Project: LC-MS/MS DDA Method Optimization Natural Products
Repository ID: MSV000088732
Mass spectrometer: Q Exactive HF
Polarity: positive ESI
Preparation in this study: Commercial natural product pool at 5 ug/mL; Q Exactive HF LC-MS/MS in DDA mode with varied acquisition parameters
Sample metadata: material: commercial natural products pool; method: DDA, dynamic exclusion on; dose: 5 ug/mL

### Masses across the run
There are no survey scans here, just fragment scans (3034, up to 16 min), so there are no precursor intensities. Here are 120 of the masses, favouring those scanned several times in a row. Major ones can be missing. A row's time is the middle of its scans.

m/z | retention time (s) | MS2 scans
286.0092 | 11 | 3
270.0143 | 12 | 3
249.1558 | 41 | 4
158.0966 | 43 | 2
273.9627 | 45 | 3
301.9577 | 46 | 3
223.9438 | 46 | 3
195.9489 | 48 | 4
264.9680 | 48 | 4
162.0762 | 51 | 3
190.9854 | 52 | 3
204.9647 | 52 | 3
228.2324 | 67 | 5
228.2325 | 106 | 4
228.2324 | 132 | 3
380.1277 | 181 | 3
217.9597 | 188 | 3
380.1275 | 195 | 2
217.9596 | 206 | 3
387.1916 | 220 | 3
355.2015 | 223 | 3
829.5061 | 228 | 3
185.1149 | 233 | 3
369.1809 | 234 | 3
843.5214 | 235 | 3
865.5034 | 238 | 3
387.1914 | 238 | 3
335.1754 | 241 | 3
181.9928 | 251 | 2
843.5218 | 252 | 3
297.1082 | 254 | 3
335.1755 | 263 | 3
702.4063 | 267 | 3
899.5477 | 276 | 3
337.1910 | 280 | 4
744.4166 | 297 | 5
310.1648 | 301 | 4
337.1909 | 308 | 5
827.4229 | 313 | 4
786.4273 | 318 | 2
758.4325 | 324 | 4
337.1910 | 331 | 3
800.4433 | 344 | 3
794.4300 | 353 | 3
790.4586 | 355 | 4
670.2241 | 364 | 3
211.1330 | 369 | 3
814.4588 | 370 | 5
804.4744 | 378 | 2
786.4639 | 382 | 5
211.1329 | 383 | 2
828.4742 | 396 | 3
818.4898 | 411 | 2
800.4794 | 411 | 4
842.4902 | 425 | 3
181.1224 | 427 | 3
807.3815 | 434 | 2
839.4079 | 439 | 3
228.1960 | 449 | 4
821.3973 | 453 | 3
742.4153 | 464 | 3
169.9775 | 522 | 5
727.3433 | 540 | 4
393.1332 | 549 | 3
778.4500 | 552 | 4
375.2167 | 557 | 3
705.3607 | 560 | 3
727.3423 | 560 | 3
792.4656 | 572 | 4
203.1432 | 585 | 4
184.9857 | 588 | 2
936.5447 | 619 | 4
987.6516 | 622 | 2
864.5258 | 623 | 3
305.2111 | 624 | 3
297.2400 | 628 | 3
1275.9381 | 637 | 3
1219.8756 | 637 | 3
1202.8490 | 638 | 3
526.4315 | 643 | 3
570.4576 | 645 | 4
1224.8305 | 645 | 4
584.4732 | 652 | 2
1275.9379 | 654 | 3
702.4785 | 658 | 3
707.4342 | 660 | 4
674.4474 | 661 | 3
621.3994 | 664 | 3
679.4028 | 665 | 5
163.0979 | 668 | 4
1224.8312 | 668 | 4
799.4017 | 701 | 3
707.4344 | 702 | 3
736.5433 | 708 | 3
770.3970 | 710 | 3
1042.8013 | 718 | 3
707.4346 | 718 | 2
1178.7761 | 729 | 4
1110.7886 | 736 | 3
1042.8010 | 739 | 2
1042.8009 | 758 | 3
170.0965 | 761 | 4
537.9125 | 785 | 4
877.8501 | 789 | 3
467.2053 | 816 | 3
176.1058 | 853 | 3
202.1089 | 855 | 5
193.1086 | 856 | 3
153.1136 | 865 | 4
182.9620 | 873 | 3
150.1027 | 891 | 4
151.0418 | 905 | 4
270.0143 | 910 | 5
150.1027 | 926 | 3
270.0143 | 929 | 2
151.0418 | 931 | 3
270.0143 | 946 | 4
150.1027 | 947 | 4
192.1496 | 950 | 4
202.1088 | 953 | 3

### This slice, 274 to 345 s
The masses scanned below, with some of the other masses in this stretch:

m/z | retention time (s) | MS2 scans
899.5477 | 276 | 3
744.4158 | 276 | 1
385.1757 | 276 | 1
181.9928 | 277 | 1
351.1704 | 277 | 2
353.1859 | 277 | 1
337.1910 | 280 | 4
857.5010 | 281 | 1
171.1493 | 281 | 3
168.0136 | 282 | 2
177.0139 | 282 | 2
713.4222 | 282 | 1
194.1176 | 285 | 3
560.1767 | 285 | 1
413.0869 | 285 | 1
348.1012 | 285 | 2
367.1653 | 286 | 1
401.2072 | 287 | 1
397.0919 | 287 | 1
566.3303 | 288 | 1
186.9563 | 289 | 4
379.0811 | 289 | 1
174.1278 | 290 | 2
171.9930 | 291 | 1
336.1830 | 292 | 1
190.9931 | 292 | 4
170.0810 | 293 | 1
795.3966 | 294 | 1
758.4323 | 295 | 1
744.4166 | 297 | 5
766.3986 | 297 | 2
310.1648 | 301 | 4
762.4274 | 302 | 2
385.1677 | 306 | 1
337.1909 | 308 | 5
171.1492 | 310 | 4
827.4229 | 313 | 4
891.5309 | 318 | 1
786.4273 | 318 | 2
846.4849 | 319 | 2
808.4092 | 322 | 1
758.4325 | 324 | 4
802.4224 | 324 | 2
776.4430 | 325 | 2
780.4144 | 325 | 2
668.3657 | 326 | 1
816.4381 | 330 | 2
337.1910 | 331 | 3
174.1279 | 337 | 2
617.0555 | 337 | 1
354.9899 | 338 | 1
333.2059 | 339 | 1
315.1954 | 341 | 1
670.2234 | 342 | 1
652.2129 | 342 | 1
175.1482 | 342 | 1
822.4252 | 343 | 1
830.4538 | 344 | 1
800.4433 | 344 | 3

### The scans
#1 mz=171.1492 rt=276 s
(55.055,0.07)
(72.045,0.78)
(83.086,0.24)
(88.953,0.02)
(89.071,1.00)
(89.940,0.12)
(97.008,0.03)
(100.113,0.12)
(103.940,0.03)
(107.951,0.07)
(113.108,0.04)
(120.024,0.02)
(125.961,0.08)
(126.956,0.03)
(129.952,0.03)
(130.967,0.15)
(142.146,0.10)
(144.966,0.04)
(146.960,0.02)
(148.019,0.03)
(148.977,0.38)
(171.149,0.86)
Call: C9H19N2O+; most likely C9H18N2O as [M+H]+. No structure assigned. (p = 0.87).
Annotated peaks:
  171.149: C9H19N2O+ precursor
  113.108: C6H13N2+ loss of C3H6O
  100.113: C6H14N+ loss of C3H5NO
  89.071: C3H9N2O+ loss of C6H10
  83.086: C6H11+ loss of C3H8N2O
  72.045: C3H6NO+ loss of C6H13N
  55.055: C4H7+ loss of C5H12N2O
Ranked candidates for C9H18N2O [M+H]+:
  3-Cyclohexyl-1,1-dimethylurea, CN(C)C(=O)NC1CCCCC1 (49%)
  something else (51%)

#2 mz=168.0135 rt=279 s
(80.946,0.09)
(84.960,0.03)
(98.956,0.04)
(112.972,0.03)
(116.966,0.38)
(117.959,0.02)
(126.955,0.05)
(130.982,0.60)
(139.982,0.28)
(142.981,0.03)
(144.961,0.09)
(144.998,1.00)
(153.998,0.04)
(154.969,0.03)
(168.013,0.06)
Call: Reads as inorganic or metal-containing ion. (p = 0.80)

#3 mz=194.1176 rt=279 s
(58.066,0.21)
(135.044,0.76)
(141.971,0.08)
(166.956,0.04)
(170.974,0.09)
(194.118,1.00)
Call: [M]+ of C11H16NO2; best candidate, uncertain: (4-carboxyphenyl)methyl-trimethylazanium, C[N+](C)(C)Cc1ccc(C(=O)O)cc1. (p = 0.56).
Annotated peaks:
  194.118: C11H16NO2+ precursor
  135.044: C8H7O2+ loss of C3H9N
  58.066: C3H8N+ loss of C8H8O2
Ranked candidates for C11H16NO2 [M]+:
  (4-carboxyphenyl)methyl-trimethylazanium, C[N+](C)(C)Cc1ccc(C(=O)O)cc1 (56%)
  (3-carboxyphenyl)methyl-trimethylazanium, C[N+](C)(C)Cc1cccc(C(=O)O)c1 (6%)
  something else (38%)

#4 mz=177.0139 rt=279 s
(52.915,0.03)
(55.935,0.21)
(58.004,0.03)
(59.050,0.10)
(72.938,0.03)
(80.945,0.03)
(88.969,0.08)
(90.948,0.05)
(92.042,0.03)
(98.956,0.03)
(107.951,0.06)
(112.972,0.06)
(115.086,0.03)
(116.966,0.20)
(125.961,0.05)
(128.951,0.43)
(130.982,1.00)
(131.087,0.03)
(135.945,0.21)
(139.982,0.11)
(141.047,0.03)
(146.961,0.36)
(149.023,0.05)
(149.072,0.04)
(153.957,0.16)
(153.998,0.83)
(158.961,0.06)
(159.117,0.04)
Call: Reads as inorganic or metal-containing ion. (p = 0.80)

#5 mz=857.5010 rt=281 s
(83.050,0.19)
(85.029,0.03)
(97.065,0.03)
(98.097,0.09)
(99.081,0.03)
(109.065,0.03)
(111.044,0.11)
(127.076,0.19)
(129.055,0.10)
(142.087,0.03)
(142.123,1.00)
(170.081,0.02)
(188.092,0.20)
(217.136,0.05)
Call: Ion formula probably C43H73N2O15+. (p = 0.74).
Annotated peaks:
  188.092: C8H14NO4+
  142.123: C8H16NO+
  129.055: C6H9O3+
  127.076: C7H11O2+
  111.044: C6H7O2+
  98.097: C6H12N+
  83.050: C5H7O+

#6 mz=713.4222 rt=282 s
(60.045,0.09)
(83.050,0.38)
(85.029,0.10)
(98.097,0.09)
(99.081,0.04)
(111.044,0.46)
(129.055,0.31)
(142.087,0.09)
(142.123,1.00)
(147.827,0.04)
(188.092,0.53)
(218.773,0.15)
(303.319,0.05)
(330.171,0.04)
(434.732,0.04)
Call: C36H61N2O12+; most likely C36H60N2O12 as [M+H]+. No structure assigned. (p = 0.76).
Annotated peaks:
  330.171: C19H24NO4+
  188.092: C8H14NO4+
  142.123: C8H16NO+
  142.087: C7H12NO2+
  129.055: C6H9O3+
  111.044: C6H7O2+
  98.097: C6H12N+
  85.029: C4H5O2+
  83.050: C5H7O+
  60.045: C2H6NO+
Ranked candidates for C36H60N2O12 [M+H]+:
  COC1C(O)CC(=O)OC(C)CC=CC=CC(OC2CCC(N(C)C)C(C)O2)C(C)CC(CC=O)C1OC1OC(C)C(O)C(NC(C)=O)C1O (in silico) (20%)
  something else (80%)

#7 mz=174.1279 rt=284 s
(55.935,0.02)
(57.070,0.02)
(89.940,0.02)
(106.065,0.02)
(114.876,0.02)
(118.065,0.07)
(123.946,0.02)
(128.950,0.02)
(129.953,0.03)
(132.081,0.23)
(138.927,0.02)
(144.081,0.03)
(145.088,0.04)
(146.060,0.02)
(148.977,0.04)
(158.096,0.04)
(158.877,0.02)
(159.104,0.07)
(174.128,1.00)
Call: Likely 2,2,4-Trimethyl-1,2-dihydroquinoline, CC1=CC(C)(C)Nc2ccccc21 (C12H15N, [M+H]+). (p = 0.87).
Annotated peaks:
  174.128: C12H16N+ precursor
  159.104: C11H13N+•
  158.096: C11H12N+ loss of CH4
  145.088: C10H11N+•
  144.081: C10H10N+ loss of C2H6
  132.081: C9H10N+ loss of C3H6
  118.065: C8H8N+ loss of C4H8
  106.065: C7H8N+ loss of C5H8
  57.070: C4H9+ loss of C8H7N
Ranked candidates for C12H15N [M+H]+:
  2,2,4-Trimethyl-1,2-dihydroquinoline, CC1=CC(C)(C)Nc2ccccc21 (87%)
  something else (13%)

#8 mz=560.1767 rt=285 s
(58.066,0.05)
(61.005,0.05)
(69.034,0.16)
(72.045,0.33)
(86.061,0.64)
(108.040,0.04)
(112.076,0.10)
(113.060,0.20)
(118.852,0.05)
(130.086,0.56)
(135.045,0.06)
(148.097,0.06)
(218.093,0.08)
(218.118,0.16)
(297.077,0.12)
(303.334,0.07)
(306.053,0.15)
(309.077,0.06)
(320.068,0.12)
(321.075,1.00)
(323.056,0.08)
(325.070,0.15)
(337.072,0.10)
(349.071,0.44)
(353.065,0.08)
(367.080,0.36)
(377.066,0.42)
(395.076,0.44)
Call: [M+H]+ of C27H29NO12; a weak lead is COc1cccc2c1C(=O)c1c(O)c3c(c(O)c1C2=O)CC(O)(C(=O)C(O)O)CC3OC1CC(N)C(O)C(C)O1 or something close to it. (p = 0.52).
Annotated peaks:
  395.076: C21H15O8+ loss of C6H15NO4
  349.071: C20H13O6+
  325.070: C18H13O6+
  323.056: C18H11O6+
  321.075: C19H13O5+
  320.068: C19H12O5+•
  309.077: C18H13O5+
  306.053: C18H10O5+•
  297.077: C17H13O5+
  218.118: C13H16NO2+
  148.097: C6H14NO3+
  135.045: C8H7O2+
  130.086: C6H12NO2+
  113.060: C6H9O2+
  112.076: C6H10NO+
  86.061: C4H8NO+
  72.045: C3H6NO+
  69.034: C4H5O+
  58.066: C3H8N+
Ranked candidates for C27H29NO12 [M+H]+:
  COc1cccc2c1C(=O)c1c(O)c3c(c(O)c1C2=O)CC(O)(C(=O)C(O)O)CC3OC1CC(N)C(O)C(C)O1 (23%)
  COc1cccc2c1C(=O)c1c(O)c3c(c(O)c1C2=O)CC(O)(C(=O)CO)CC3(O)OC1CC(N)C(O)C(C)O1 (4%)
  something else (73%)

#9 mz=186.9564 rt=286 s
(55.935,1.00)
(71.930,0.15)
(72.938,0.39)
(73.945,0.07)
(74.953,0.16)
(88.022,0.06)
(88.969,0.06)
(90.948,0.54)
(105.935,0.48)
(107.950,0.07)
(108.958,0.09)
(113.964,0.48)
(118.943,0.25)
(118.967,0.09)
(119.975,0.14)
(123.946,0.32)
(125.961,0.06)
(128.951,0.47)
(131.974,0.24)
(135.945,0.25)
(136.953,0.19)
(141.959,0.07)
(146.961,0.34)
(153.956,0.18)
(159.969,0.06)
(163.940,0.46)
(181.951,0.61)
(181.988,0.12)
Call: Reads as inorganic or metal-containing ion. (p = 0.80)

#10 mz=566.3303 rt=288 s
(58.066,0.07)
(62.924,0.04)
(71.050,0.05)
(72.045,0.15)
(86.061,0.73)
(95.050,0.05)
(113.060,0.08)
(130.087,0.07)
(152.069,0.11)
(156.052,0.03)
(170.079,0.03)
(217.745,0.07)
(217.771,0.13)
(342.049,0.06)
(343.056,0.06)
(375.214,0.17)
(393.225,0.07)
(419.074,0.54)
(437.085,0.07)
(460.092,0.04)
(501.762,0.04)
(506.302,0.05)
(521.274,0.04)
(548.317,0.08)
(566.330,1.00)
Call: C28H49NNaO9+; most likely C28H49NO9 as [M+Na]+. No structure assigned. (p = 0.84).
Annotated peaks:
  566.330: C28H49NNaO9+ precursor
  521.274: C26H42NaO9+ loss of C2H7N
  393.225: C20H34NaO6+ loss of C8H15NO3
  375.214: C20H32NaO5+ loss of C8H17NO4
  170.079: C6H13NNaO3+
  152.069: C6H11NNaO2+
  130.087: C6H12NO2+
  113.060: C6H9O2+
  95.050: C6H7O+
  86.061: C4H8NO+
  72.045: C3H6NO+
  71.050: C4H7O+
  58.066: C3H8N+

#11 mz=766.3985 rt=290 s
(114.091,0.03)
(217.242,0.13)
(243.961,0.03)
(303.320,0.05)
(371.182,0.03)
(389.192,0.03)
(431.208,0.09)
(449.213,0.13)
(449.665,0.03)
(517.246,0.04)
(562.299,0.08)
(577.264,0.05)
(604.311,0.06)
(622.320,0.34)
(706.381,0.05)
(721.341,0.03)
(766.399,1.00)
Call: [M+Na]+ of C37H61NO14; a weak lead is COC1C(OC(C)=O)CC(=O)OC(C)CC=CC=CC(O)C(C)CC(CC=O)C1OC1OC(C)C(OC2CC(C)(O)C(O)C(C)O2)C(N(C)C)C1O or something close to it. (p = 0.51).
Annotated peaks:
  766.399: C37H61NNaO14+ precursor
  721.341: C35H54NaO14+ loss of C2H7N
  706.381: C37H56NO12+
  622.320: C30H49NNaO11+ loss of C7H12O3
  604.311: C30H47NNaO10+ loss of C7H14O4
  577.264: C28H42NaO11+ loss of C9H19NO3
  562.299: C28H45NNaO9+
  431.208: C24H31O7+
  389.192: C29H25O+
  114.091: C6H12NO+
Ranked candidates for C37H61NO14 [M+Na]+:
  COC1C(OC(C)=O)CC(=O)OC(C)CC=CC=CC(O)C(C)CC(CC=O)C1OC1OC(C)C(OC2CC(C)(O)C(O)C(C)O2)C(N(C)C)C1O (10%)
  something else (90%)

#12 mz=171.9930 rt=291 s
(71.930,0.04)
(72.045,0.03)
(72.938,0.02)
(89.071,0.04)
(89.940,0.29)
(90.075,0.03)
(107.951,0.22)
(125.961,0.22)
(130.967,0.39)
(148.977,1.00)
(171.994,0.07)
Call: Reads as inorganic or metal-containing ion. (p = 0.80)

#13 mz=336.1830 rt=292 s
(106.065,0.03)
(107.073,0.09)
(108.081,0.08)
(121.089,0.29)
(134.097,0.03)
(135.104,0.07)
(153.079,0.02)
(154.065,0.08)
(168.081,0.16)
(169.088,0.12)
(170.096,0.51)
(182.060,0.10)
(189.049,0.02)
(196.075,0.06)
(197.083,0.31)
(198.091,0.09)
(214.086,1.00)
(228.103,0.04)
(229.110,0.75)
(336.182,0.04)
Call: Small ions: 170.096 C12H12N+, 108.081 C7H10N+. No formula scored well. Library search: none.

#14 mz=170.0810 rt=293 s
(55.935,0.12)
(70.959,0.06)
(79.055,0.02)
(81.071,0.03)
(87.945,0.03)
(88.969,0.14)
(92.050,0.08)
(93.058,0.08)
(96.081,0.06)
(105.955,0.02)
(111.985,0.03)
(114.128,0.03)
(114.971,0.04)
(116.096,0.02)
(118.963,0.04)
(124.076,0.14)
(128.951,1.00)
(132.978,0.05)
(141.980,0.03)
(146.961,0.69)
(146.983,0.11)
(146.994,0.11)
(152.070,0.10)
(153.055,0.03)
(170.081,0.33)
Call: The ion is C8H12NO3+. A better scan would help confirm this. Much of the strong signal is not assigned to this ion.

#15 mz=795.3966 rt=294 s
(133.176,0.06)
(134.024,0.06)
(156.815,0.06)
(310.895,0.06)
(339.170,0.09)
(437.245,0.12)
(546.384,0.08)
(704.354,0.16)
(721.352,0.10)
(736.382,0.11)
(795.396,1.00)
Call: Ion formula probably C45H55N4O9+. (p = 0.61).
Annotated peaks:
  795.396: C45H55N4O9+ precursor
  736.382: C43H52N4O7+•
  721.352: C43H49N2O8+ loss of C2H6N2O
  704.354: C39H50N3O9+ loss of C6H5N
  546.384: C38H48N3+
  437.245: C26H33N2O4+
  339.170: C20H23N2O3+
  134.024: C7H4NO2+
Ranked candidates for C45H54N4O9 [M+H]+:
  CCC12C=CCN3CCC4(c5cc(C6(C(=O)OC)CC7CC(C)CN(CCc8c6[nH]c6ccccc86)C7)c(OC)cc5N(C=O)C4C(O)(C(=O)OC)C1OC(C)=O)C32 (11%)
  CCC1=CC2CC(C(=O)OC)(c3cc4c(cc3OC)N(C)C3C(O)(C(=O)OC)C(OC(C)=O)C5(CC)C=CCN6CCC43C65)c3[nH]c4ccccc4c3C[N+]([O-])(C1)C2 (6%)
  CCC1=CCN2CCC34c5cc(C6(C(=O)OC)CC7CC(C(C)=O)CN(Cc8c6[nH]c6ccccc86)C7)c(OC)cc5N(C)C3C(O)(C(=O)OC)C(OC(C)=O)C1C24 (4%)
  something else (79%)

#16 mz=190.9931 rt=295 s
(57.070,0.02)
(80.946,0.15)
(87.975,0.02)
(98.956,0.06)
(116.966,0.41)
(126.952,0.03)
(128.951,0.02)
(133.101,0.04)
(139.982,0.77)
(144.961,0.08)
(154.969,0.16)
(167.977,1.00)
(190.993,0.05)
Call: Reads as inorganic or metal-containing ion. (p = 0.80)

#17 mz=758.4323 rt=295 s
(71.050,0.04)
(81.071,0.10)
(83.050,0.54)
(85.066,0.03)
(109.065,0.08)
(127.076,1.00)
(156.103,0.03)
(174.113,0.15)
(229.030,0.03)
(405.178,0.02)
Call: C38H64NO14+; most likely C38H63NO14 as [M+H]+. No structure assigned. (p = 0.97).
Annotated peaks:
  174.113: C8H16NO3+
  127.076: C7H11O2+
  109.065: C7H9O+
  83.050: C5H7O+
  81.071: C6H9+
Ranked candidates for C38H63NO14 [M+H]+:
  Leucomycin A7, CCC(=O)OC1C(C)OC(OC2C(C)OC(OC3C(CC=O)CC(C)C(O)C=CC=CCC(C)OC(=O)CC(O)C3OC)C(O)C2N(C)C)CC1(C)O (16%)
  CCC(=O)OC1C=CC=CCC(C)OC(=O)CC(O)C(OC)C(OC2OC(C)C(OC3CC(C)(O)C(O)C(C)O3)C(N(C)C)C2O)C(CC=O)CC1C (3%)
  something else (81%)

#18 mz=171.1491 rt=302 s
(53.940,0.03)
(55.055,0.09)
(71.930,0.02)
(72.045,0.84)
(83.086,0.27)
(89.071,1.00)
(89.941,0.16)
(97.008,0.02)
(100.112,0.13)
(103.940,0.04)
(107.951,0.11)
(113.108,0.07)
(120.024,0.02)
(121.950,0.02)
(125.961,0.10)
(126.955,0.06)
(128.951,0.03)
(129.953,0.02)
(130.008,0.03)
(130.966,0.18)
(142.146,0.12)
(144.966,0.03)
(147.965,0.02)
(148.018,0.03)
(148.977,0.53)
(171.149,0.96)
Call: C9H19N2O+; most likely C9H18N2O as [M+H]+. No structure assigned. (p = 0.87).
Annotated peaks:
  171.149: C9H19N2O+ precursor
  113.108: C6H13N2+ loss of C3H6O
  100.112: C6H14N+ loss of C3H5NO
  89.071: C3H9N2O+ loss of C6H10
  83.086: C6H11+ loss of C3H8N2O
  72.045: C3H6NO+ loss of C6H13N
  55.055: C4H7+ loss of C5H12N2O
Ranked candidates for C9H18N2O [M+H]+:
  3-Cyclohexyl-1,1-dimethylurea, CN(C)C(=O)NC1CCCCC1 (49%)
  something else (51%)

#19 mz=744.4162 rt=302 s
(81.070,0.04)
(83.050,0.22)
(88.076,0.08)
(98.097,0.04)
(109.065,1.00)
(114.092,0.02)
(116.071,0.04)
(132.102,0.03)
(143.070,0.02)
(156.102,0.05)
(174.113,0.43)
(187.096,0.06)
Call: This mass peaks at the same time as that of scan 11, and together they fit one molecule, C37H61NO14, as [M+Na]+ there and [M+H]+ here. Going by this scan only: [M+H]+ of C37H61NO14; best candidate, uncertain: Leucomycin A9, COC1C(O)CC(=O)OC(C)CC=CC=CC(O)C(C)CC(CC=O)C1OC1OC(C)C(OC2CC(C)(O)C(OC(C)=O)C(C)O2)C(N(C)C)C1O. (p = 0.69).
Annotated peaks:
  187.096: C9H15O4+
  174.113: C8H16NO3+
  156.102: C8H14NO2+
  116.071: C5H10NO2+
  109.065: C7H9O+
  98.097: C6H12N+
  88.076: C4H10NO+
  83.050: C5H7O+
Ranked candidates for C37H61NO14 [M+H]+:
  Leucomycin A9, COC1C(O)CC(=O)OC(C)CC=CC=CC(O)C(C)CC(CC=O)C1OC1OC(C)C(OC2CC(C)(O)C(OC(C)=O)C(C)O2)C(N(C)C)C1O (69%)
  COC1C(OC(C)=O)CC(=O)OC(C)CC=CC=CC(O)C(C)CC(CC=O)C1OC1OC(C)C(OC2CC(C)(O)C(O)C(C)O2)C(N(C)C)C1O (4%)
  something else (27%)

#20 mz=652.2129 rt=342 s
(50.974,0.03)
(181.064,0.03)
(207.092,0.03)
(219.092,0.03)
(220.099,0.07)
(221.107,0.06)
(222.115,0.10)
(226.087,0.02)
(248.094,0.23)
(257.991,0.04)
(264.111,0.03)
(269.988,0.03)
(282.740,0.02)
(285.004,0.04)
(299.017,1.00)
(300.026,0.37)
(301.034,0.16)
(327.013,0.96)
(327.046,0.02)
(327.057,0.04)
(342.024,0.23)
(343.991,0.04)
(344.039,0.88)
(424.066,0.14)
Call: C32H39BrN5O5+; most likely C32H38BrN5O5 as [M+H]+. No structure assigned. (p = 0.77).
Annotated peaks:
  424.066: C21H19BrN3O2+
  344.039: C16H15BrN3O+
  342.024: C16H13BrN3O+
  327.013: C16H12BrN2O+
  301.034: C15H14BrN2+
  300.026: C15H13BrN2+•
  299.017: C15H12BrN2+
  257.991: C13H9BrN+
  248.094: C14H10N5+
  222.115: C15H14N2+•
  221.107: C15H13N2+
Ranked candidates for C32H38BrN5O5 [M+H]+:
  CC(C)CC1C(=O)N2CCCC2C2(O)OC(NC(=O)C3=CN(C)C4Cc5c(Br)[nH]c6cccc(c56)C4=C3)(C(C)C)C(=O)N12 (in silico) (7%)
  CCC(C)C1C(=O)N2CCCC2C2(O)OC(NC(=O)C3=CN(C)C4Cc5c(Br)[nH]c6cccc(c56)C4=C3)(C(C)C)C(=O)N12 (in silico) (3%)
  something else (90%)

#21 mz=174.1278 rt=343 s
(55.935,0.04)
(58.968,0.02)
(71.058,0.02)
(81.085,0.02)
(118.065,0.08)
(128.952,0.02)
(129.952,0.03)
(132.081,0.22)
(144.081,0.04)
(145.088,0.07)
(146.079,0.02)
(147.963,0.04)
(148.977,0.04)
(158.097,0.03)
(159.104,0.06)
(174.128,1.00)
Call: Likely 2,2,4-Trimethyl-1,2-dihydroquinoline, CC1=CC(C)(C)Nc2ccccc21 (C12H15N, [M+H]+). (p = 0.89).
Annotated peaks:
  174.128: C12H16N+ precursor
  159.104: C11H13N+•
  158.097: C11H12N+ loss of CH4
  145.088: C10H11N+•
  144.081: C10H10N+ loss of C2H6
  132.081: C9H10N+ loss of C3H6
  118.065: C8H8N+ loss of C4H8
Ranked candidates for C12H15N [M+H]+:
  2,2,4-Trimethyl-1,2-dihydroquinoline, CC1=CC(C)(C)Nc2ccccc21 (89%)
  something else (11%)

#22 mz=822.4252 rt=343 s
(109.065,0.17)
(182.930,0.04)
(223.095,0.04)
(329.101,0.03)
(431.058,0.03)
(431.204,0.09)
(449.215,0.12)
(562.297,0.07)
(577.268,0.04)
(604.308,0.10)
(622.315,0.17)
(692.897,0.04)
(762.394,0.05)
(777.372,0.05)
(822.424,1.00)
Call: The ion is C40H65NNaO15+. (p = 0.99).
Annotated peaks:
  822.424: C40H65NNaO15+ precursor
  449.215: C22H34NaO8+
  431.204: C22H32NaO7+
  329.101: C16H18NaO6+
  223.095: C10H16NaO4+
  109.065: C7H9O+

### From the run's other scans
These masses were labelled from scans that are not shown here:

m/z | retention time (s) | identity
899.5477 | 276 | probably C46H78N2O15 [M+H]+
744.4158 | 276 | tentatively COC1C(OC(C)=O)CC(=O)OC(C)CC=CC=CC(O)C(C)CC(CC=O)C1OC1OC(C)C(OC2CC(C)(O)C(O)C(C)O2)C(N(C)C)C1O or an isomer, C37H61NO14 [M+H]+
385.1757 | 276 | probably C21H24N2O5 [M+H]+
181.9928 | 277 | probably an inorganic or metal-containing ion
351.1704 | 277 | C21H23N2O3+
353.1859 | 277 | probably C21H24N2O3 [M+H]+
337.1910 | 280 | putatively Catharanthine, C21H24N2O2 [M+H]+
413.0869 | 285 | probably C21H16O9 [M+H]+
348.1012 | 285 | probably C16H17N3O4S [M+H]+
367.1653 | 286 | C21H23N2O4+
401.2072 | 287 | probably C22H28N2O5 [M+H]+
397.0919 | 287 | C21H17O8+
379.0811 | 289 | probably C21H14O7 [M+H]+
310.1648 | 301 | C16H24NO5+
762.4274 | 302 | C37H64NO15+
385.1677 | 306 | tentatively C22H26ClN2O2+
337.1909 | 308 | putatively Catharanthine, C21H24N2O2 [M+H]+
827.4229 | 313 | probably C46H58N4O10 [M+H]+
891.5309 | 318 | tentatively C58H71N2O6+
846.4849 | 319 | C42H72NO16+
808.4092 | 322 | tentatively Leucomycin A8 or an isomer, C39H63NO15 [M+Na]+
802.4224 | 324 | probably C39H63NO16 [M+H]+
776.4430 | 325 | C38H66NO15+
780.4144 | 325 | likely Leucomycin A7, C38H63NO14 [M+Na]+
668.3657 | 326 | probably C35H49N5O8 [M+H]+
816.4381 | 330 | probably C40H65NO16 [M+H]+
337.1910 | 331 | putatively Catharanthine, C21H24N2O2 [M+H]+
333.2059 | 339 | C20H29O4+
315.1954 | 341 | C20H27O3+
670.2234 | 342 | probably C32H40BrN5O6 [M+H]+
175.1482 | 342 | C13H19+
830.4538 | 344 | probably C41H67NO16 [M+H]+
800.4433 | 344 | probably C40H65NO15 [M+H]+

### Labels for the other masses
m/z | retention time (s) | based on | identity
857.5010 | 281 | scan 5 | tentatively C43H73N2O15+
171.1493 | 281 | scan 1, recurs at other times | probably C9H18N2O [M+H]+ (perhaps background, or a peak's tail)
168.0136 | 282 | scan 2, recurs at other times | probably an inorganic or metal-containing ion (perhaps background, or a peak's tail)
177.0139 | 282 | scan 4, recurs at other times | probably an inorganic or metal-containing ion (perhaps background, or a peak's tail)
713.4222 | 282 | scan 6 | probably C36H60N2O12 [M+H]+
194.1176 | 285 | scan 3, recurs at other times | tentatively (4-carboxyphenyl)methyl-trimethylazanium, C11H16NO2 [M]+, usually a lab contaminant (perhaps background, or a peak's tail)
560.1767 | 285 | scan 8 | tentatively COc1cccc2c1C(=O)c1c(O)c3c(c(O)c1C2=O)CC(O)(C(=O)C(O)O)CC3OC1CC(N)C(O)C(C)O1 or an isomer, C27H29NO12 [M+H]+
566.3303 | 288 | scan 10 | probably C28H49NO9 [M+Na]+
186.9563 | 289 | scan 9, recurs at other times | probably an inorganic or metal-containing ion (perhaps background, or a peak's tail)
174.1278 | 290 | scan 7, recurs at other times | likely 2,2,4-Trimethyl-1,2-dihydroquinoline, C12H15N [M+H]+, usually a lab contaminant (perhaps background, or a peak's tail)
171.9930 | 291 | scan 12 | probably an inorganic or metal-containing ion
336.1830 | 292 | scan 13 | no label
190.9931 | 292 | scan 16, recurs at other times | probably an inorganic or metal-containing ion (perhaps background, or a peak's tail)
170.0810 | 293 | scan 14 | probably C8H12NO3+ (the spectrum may be mixed)
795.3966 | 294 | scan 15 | tentatively C45H55N4O9+
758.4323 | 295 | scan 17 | probably C38H63NO14 [M+H]+
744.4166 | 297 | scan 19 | tentatively Leucomycin A9, C37H61NO14 [M+H]+
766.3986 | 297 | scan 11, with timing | tentatively COC1C(OC(C)=O)CC(=O)OC(C)CC=CC=CC(O)C(C)CC(CC=O)C1OC1OC(C)C(OC2CC(C)(O)C(O)C(C)O2)C(N(C)C)C1O or an isomer, C37H61NO14 [M+Na]+, though it may just be [M+Na]+ of the molecule that gives 744.4166 (tentatively Leucomycin A9)
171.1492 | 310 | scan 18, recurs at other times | probably C9H18N2O [M+H]+ (perhaps background, or a peak's tail)
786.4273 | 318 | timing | probably [M+H]+ of the molecule that gives 808.4092 (tentatively Leucomycin A8 or an isomer)
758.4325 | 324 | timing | probably [M+H]+ of the molecule that gives 780.4144 (likely Leucomycin A7)
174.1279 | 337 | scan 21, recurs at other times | likely 2,2,4-Trimethyl-1,2-dihydroquinoline, C12H15N [M+H]+, usually a lab contaminant (perhaps background, or a peak's tail)
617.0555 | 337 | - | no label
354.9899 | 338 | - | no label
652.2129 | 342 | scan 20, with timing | probably [M+H-H2O]+ of the molecule that gives 670.2234 (C32H40BrN5O6)
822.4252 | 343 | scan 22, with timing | probably [M+Na]+ of the molecule that gives 800.4433 (C40H65NO15)

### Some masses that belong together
- At 322 s, 2 masses probably come from one molecule, tentatively Leucomycin A8 or an isomer (C39H63NO15): 808.4092 [M+Na]+ and 786.4273 [M+H]+.
- At 325 s, 2 masses probably come from one molecule, likely Leucomycin A7 (C38H63NO14): 780.4144 [M+Na]+ and 758.4325 [M+H]+.
- At 342 s, 2 masses probably come from one molecule, C32H40BrN5O6: 670.2234 [M+H]+ and 652.2129 [M+H-H2O]+.
- At 344 s, 2 masses probably come from one molecule, C40H65NO15: 800.4433 [M+H]+ and 822.4252 [M+Na]+.